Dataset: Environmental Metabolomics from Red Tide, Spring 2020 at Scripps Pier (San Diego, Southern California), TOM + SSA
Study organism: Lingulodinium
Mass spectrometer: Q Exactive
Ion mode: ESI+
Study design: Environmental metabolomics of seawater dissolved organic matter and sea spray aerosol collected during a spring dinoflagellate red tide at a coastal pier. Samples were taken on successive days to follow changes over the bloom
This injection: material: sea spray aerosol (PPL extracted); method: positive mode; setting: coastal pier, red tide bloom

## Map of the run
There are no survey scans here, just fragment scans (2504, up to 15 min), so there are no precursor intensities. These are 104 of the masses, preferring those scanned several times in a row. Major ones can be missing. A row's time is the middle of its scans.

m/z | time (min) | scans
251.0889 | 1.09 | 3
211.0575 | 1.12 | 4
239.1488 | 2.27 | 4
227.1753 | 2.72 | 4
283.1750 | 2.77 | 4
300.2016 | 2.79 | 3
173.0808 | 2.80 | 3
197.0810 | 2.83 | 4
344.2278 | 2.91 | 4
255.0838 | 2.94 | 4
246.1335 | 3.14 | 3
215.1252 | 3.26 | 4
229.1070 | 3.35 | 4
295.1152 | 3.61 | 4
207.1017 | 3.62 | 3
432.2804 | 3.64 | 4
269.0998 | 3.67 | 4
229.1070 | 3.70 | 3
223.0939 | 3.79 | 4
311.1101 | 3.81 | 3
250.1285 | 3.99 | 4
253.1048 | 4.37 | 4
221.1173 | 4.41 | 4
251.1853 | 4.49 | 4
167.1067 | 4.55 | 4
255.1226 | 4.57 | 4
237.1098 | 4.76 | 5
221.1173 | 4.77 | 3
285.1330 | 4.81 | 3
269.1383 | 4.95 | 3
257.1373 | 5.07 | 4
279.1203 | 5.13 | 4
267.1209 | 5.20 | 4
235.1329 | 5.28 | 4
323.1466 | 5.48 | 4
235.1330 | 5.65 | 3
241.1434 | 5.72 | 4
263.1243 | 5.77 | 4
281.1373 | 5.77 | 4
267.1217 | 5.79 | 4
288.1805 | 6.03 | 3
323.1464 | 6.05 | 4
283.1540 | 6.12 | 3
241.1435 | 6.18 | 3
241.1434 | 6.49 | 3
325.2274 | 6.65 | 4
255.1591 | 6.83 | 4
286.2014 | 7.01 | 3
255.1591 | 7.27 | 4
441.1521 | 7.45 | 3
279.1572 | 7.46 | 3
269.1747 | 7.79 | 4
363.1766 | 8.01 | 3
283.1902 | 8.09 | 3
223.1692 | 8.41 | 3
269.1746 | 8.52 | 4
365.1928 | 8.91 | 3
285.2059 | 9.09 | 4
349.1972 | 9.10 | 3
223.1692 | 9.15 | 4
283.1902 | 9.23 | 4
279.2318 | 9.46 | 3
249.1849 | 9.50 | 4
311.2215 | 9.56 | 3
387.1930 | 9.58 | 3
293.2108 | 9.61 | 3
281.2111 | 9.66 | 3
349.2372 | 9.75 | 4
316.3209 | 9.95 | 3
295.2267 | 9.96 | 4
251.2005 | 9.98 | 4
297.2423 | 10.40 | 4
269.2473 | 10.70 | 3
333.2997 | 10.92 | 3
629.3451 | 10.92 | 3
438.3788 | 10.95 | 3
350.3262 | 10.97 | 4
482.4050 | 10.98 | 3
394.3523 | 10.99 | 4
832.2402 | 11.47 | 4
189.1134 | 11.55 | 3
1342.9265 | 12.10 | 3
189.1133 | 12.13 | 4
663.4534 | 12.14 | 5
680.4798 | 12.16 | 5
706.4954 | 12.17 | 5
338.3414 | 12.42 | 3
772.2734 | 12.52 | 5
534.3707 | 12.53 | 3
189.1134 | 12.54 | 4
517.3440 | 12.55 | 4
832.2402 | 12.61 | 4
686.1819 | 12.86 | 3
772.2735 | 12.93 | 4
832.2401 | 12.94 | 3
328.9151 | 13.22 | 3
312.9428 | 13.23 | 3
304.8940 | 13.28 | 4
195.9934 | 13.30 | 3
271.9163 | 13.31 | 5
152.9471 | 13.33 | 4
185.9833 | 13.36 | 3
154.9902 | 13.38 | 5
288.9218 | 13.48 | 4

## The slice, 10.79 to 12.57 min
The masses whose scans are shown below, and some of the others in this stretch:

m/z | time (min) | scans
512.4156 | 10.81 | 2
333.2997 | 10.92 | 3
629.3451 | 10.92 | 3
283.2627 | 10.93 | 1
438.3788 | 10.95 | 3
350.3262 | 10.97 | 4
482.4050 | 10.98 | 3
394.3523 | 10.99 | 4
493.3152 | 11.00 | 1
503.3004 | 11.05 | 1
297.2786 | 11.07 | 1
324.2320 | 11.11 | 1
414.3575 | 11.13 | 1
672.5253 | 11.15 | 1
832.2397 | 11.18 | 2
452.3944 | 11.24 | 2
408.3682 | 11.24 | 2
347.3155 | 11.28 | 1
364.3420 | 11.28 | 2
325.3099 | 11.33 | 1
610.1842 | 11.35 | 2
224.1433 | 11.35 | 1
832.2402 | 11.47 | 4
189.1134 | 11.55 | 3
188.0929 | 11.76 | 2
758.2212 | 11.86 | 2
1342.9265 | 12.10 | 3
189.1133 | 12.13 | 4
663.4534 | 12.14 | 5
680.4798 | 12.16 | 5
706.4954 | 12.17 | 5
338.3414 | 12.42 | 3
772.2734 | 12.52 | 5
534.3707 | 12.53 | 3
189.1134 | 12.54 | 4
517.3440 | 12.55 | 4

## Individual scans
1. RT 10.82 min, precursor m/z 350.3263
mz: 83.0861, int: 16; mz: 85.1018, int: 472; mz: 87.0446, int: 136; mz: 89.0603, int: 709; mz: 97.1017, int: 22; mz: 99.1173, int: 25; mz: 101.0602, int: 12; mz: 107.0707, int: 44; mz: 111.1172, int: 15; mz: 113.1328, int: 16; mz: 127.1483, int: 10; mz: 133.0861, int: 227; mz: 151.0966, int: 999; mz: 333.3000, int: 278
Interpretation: Likely formula C19H40O4 ([M+NH4]+, ion C19H44NO4+). Class: Organooxygen compounds.
Candidates for C19H40O4 [M+NH4]+, with the chance of each: 2-[2-(2-tridecoxyethoxy)ethoxy]ethanol, CCCCCCCCCCCCCOCCOCCOCCO: 0.46 | 2-[2-[2-(11-methyldodecoxy)ethoxy]ethoxy]ethanol, CC(C)CCCCCCCCCCOCCOCCOCCO: 0.05 | CCCCCCCCCCCCOCCCOCCOCCO (in silico): 0.03 | something else: 0.46
Peak formulas, by exact mass: m/z 333.3000 C19H41O4+ (NH3 lost) | m/z 151.0966 C6H15O4+ | m/z 107.0707 C4H11O3+ | m/z 87.0446 C4H7O2+ | m/z 85.1018 C6H13+

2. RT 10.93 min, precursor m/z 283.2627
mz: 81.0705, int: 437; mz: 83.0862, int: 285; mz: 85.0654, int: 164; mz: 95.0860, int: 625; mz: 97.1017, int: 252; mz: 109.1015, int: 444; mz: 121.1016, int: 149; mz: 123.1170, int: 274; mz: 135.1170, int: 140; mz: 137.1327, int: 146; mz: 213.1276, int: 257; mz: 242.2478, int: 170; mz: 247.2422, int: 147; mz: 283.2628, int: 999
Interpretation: [M+H]+ of C18H34O2. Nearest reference: FA 18:1; the fit is partial. The chain is known only by its carbons and double bonds. (fatty acid).
Peak formulas, by exact mass: m/z 283.2628 C18H35O2+ precursor | m/z 247.2422 C18H31+ (2 H2O lost) | m/z 137.1327 C10H17+ | m/z 135.1170 C10H15+ | m/z 123.1170 C9H15+ | m/z 109.1015 C8H13+ | m/z 97.1017 C7H13+ | m/z 95.0860 C7H11+ | m/z 85.0654 C5H9O+ | m/z 83.0862 C6H11+ | m/z 81.0705 C6H9+

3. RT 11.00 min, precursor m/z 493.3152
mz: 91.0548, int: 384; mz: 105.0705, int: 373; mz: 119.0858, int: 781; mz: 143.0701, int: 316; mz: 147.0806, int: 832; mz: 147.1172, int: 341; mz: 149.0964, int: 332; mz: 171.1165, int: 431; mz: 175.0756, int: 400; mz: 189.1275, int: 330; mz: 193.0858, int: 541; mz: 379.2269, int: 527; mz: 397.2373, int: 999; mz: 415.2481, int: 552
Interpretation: Composition C28H45O7+; not identified further.
Peak formulas, by exact mass: m/z 415.2481 C25H35O5+ | m/z 397.2373 C25H33O4+ | m/z 379.2269 C25H31O3+ | m/z 193.0858 C11H13O3+ | m/z 189.1275 C13H17O+ | m/z 175.0756 C11H11O2+ | m/z 171.1165 C13H15+ | m/z 147.1172 C11H15+ | m/z 147.0806 C10H11O+ | m/z 143.0701 C7H11O3+ | m/z 119.0858 C9H11+ | m/z 105.0705 C8H9+ | m/z 91.0548 C7H7+

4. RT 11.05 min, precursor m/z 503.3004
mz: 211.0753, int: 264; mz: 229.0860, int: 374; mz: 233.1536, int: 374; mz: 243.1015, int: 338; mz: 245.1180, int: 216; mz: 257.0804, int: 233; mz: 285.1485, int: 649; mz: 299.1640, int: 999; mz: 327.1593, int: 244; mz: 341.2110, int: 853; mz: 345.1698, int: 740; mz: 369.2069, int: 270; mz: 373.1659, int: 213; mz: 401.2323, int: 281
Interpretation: Composition C29H43O7+; not identified further.
Peak formulas, by exact mass: m/z 401.2323 C24H33O5+ | m/z 373.1659 C21H25O6+ | m/z 369.2069 C23H29O4+ | m/z 345.1698 C20H25O5+ | m/z 341.2110 C22H29O3+ | m/z 327.1593 C20H23O4+ | m/z 299.1640 C19H23O3+ | m/z 285.1485 C18H21O3+ | m/z 245.1180 C15H17O3+ | m/z 243.1015 C15H15O3+ | m/z 233.1536 C15H21O2+ | m/z 229.0860 C14H13O3+ | m/z 211.0753 C14H11O2+

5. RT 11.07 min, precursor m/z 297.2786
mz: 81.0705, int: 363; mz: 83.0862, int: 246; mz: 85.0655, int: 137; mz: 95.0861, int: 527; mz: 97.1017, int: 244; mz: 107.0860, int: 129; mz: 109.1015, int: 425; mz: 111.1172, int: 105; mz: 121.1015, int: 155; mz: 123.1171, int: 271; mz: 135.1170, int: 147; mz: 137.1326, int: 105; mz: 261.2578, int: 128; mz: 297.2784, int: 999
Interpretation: Likely formula C19H36O2 ([M+H]+, ion C19H37O2+).
Peak formulas, by exact mass: m/z 297.2784 C19H37O2+ precursor | m/z 261.2578 C19H33+ (2 H2O lost) | m/z 137.1326 C10H17+ | m/z 135.1170 C10H15+ | m/z 123.1171 C9H15+ | m/z 111.1172 C8H15+ | m/z 109.1015 C8H13+ | m/z 107.0860 C8H11+ | m/z 97.1017 C7H13+ | m/z 95.0861 C7H11+ | m/z 85.0655 C5H9O+ | m/z 83.0862 C6H11+ | m/z 81.0705 C6H9+

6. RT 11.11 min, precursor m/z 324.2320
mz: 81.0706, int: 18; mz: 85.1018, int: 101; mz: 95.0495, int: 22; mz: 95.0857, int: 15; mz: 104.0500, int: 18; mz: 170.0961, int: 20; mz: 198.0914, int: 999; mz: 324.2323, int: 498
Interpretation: Composition C22H30NO+; not identified further.
Peak formulas, by exact mass: m/z 324.2323 C22H30NO+ precursor | m/z 198.0914 C13H12NO+ | m/z 85.1018 C6H13+

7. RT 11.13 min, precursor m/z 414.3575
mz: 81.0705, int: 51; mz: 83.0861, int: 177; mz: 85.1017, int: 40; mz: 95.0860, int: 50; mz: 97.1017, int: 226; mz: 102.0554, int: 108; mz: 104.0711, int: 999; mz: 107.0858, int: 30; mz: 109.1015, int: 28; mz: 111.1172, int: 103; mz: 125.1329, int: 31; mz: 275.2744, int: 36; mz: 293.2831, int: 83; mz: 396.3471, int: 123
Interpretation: Composition C24H48NO4+; not identified further. Class: Carboxylic acids and derivatives.
Peak formulas, by exact mass: m/z 396.3471 C24H46NO3+ (H2O lost) | m/z 111.1172 C8H15+ | m/z 104.0711 C4H10NO2+ | m/z 102.0554 C4H8NO2+ | m/z 97.1017 C7H13+ | m/z 95.0860 C7H11+ | m/z 83.0861 C6H11+ | m/z 81.0705 C6H9+

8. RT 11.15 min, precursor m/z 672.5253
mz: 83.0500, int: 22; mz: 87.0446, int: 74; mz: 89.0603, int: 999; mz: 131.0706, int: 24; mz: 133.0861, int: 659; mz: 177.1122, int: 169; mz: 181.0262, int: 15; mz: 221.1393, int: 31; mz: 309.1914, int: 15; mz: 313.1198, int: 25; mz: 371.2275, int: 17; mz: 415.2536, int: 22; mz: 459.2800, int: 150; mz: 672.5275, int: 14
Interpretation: Likely formula C34H70O11 ([M+NH4]+, ion C34H74NO11+). Class: Organooxygen compounds.
Candidates for C34H70O11 [M+NH4]+, with the chance of each: CCCCCCCCCCCCCCOCCOCCOCCOCCOCCOCCOCCOCCOCCOCCO: 0.28 | CCCCCCCCCCCCC(C)OCCOCCOCCOCCOCCOCCOCCOCCOCCOCCO (in silico): 0.05 | something else: 0.67
Peak formulas, by exact mass: m/z 672.5275 C34H74NO11+ precursor | m/z 459.2800 C20H43O11+ | m/z 177.1122 C8H17O4+ | m/z 89.0603 C4H9O2+ | m/z 87.0446 C4H7O2+

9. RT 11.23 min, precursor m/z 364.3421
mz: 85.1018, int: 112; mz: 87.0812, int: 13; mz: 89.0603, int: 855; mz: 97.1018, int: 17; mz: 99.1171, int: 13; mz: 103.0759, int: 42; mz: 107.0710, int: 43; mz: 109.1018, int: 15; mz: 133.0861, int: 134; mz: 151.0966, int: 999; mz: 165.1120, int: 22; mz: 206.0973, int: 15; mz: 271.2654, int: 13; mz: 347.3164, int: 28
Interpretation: [M+NH4]+ of C20H42O4; a weak lead is 2-[2-(2-tetradecoxyethoxy)ethoxy]ethanol, CCCCCCCCCCCCCCOCCOCCOCCO or something close to it. Class: Organooxygen compounds.
Peak formulas, by exact mass: m/z 151.0966 C6H15O4+ | m/z 107.0710 C4H11O3+ | m/z 103.0759 C5H11O2+ | m/z 85.1018 C6H13+

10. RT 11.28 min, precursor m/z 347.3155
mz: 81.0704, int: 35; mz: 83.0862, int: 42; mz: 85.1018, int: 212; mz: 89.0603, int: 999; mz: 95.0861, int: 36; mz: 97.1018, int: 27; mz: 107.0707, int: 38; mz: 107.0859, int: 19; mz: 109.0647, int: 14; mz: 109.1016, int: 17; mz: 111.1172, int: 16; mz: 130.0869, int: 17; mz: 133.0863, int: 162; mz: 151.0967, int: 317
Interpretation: Appears at about the same time as scan 9, and together they fit one molecule, C20H42O4, as [M+NH4]+ there and [M+H]+ here. The ion is then C20H43O4+.
Peak formulas, by exact mass: m/z 151.0967 C6H15O4+ | m/z 85.1018 C6H13+ | m/z 83.0862 C6H11+

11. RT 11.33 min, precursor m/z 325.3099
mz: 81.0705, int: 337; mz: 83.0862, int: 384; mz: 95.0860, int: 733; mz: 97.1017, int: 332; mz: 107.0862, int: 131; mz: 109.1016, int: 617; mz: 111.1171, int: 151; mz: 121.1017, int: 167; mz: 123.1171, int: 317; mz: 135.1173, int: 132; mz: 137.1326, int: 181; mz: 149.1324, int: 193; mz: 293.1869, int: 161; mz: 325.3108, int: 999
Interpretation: Level 3: related to FA 20:2, with +CH4 (+16.0313 Da). Ion C21H41O2+, neutral C21H40O2. The scaffold is a hypothesis.
Peak formulas, by exact mass: m/z 325.3108 C21H41O2+ precursor | m/z 149.1324 C11H17+ | m/z 137.1326 C10H17+ | m/z 135.1173 C10H15+ | m/z 123.1171 C9H15+ | m/z 111.1171 C8H15+ | m/z 109.1016 C8H13+ | m/z 107.0862 C8H11+ | m/z 97.1017 C7H13+ | m/z 95.0860 C7H11+ | m/z 83.0862 C6H11+ | m/z 81.0705 C6H9+

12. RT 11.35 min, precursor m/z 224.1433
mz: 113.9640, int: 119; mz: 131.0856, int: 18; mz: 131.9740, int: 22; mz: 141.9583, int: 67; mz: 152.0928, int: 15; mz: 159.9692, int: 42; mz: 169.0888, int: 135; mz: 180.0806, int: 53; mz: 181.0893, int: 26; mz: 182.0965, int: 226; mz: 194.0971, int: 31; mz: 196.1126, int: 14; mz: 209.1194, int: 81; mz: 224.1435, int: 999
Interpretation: Composition C16H18N+; not identified further.
Candidates for C16H17N [M+H]+, with the chance of each: N-(2-methylprop-1-enyl)-N-phenylaniline, CC(C)=CN(c1ccccc1)c1ccccc1: 0.10 | something else: 0.90
Peak formulas, by exact mass: m/z 224.1435 C16H18N+ precursor | m/z 209.1194 C15H15N+• | m/z 196.1126 C14H14N+ (C2H4 lost) | m/z 194.0971 C14H12N+ (C2H6 lost) | m/z 182.0965 C13H12N+ (C3H6 lost) | m/z 181.0893 C13H11N+• | m/z 180.0806 C13H10N+ (C3H8 lost) | m/z 169.0888 C12H11N+• | m/z 131.0856 C10H11+ (C6H7N lost)

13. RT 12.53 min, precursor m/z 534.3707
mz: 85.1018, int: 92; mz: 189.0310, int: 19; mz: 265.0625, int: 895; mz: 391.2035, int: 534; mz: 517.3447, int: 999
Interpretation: Best ion formula, uncertain: C31H53NO4P+. Class: Organic phosphoric acids and derivatives.
Peak formulas, by exact mass: m/z 517.3447 C31H50O4P+ (NH3 lost) | m/z 391.2035 C22H32O4P+ | m/z 265.0625 C13H14O4P+ | m/z 85.1018 C6H13+

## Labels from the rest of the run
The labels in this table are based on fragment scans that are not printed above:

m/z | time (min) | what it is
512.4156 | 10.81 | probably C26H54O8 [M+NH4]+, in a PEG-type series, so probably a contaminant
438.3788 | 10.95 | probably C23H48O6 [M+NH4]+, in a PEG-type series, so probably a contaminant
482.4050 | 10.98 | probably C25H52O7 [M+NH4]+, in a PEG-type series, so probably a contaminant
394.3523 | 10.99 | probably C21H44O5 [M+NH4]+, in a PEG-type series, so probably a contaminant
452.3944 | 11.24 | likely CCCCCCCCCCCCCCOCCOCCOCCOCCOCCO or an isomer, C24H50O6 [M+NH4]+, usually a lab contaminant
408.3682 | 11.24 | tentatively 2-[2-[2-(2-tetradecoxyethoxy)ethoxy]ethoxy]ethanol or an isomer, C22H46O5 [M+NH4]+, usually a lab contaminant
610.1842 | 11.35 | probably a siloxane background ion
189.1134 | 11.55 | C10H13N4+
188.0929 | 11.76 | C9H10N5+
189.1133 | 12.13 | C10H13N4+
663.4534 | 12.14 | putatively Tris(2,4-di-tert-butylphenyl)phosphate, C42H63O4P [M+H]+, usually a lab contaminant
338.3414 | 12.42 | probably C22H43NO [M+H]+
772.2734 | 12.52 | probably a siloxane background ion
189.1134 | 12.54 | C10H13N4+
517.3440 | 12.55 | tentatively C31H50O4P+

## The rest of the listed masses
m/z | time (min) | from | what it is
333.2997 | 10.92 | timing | probably [M+H]+ of the molecule that gives 350.3262 (C19H40O4), in a PEG-type series, so probably a contaminant
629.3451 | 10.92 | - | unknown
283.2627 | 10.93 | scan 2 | tentatively FA 18:1 or an isomer, C18H34O2 [M+H]+
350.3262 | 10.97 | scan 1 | probably C19H40O4 [M+NH4]+, in a PEG-type series, so probably a contaminant
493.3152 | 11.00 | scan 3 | C28H45O7+
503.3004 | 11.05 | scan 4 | C29H43O7+
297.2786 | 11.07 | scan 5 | probably C19H36O2 [M+H]+
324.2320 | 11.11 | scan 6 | C22H30NO+
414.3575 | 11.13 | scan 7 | C24H48NO4+
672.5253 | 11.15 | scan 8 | probably C34H70O11 [M+NH4]+, in a PEG-type series, so probably a contaminant
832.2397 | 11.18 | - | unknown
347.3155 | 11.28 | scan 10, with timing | probably [M+H]+ of the molecule that gives 364.3420 (tentatively 2-[2-(2-tetradecoxyethoxy)ethoxy]ethanol or an isomer), usually a lab contaminant
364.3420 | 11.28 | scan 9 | tentatively 2-[2-(2-tetradecoxyethoxy)ethoxy]ethanol or an isomer, C20H42O4 [M+NH4]+, usually a lab contaminant
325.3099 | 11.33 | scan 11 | C21H41O2+
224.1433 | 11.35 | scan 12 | C16H18N+
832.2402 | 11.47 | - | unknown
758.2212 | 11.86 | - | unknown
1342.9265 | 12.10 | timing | probably [2M+NH4]+ of the molecule that gives 663.4534 (putatively Tris(2,4-di-tert-butylphenyl)phosphate), usually a lab contaminant
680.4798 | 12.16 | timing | probably [M+NH4]+ of the molecule that gives 663.4534 (putatively Tris(2,4-di-tert-butylphenyl)phosphate), usually a lab contaminant
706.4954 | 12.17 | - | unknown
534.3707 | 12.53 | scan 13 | tentatively C31H53NO4P+

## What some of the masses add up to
- At 10.97 min, 2 masses probably come from one molecule, C19H40O4, in a PEG-type series, so probably a contaminant: 350.3262 [M+NH4]+ and 333.2997 [M+H]+.
- At 11.28 min, 2 masses probably come from one molecule, tentatively 2-[2-(2-tetradecoxyethoxy)ethoxy]ethanol or an isomer (C20H42O4), usually a lab contaminant: 364.3420 [M+NH4]+ and 347.3155 [M+H]+.
- At 12.14 min, 3 masses probably come from one molecule, putatively Tris(2,4-di-tert-butylphenyl)phosphate (C42H63O4P), usually a lab contaminant: 663.4534 [M+H]+, 680.4798 [M+NH4]+ and 1342.9265 [2M+NH4]+.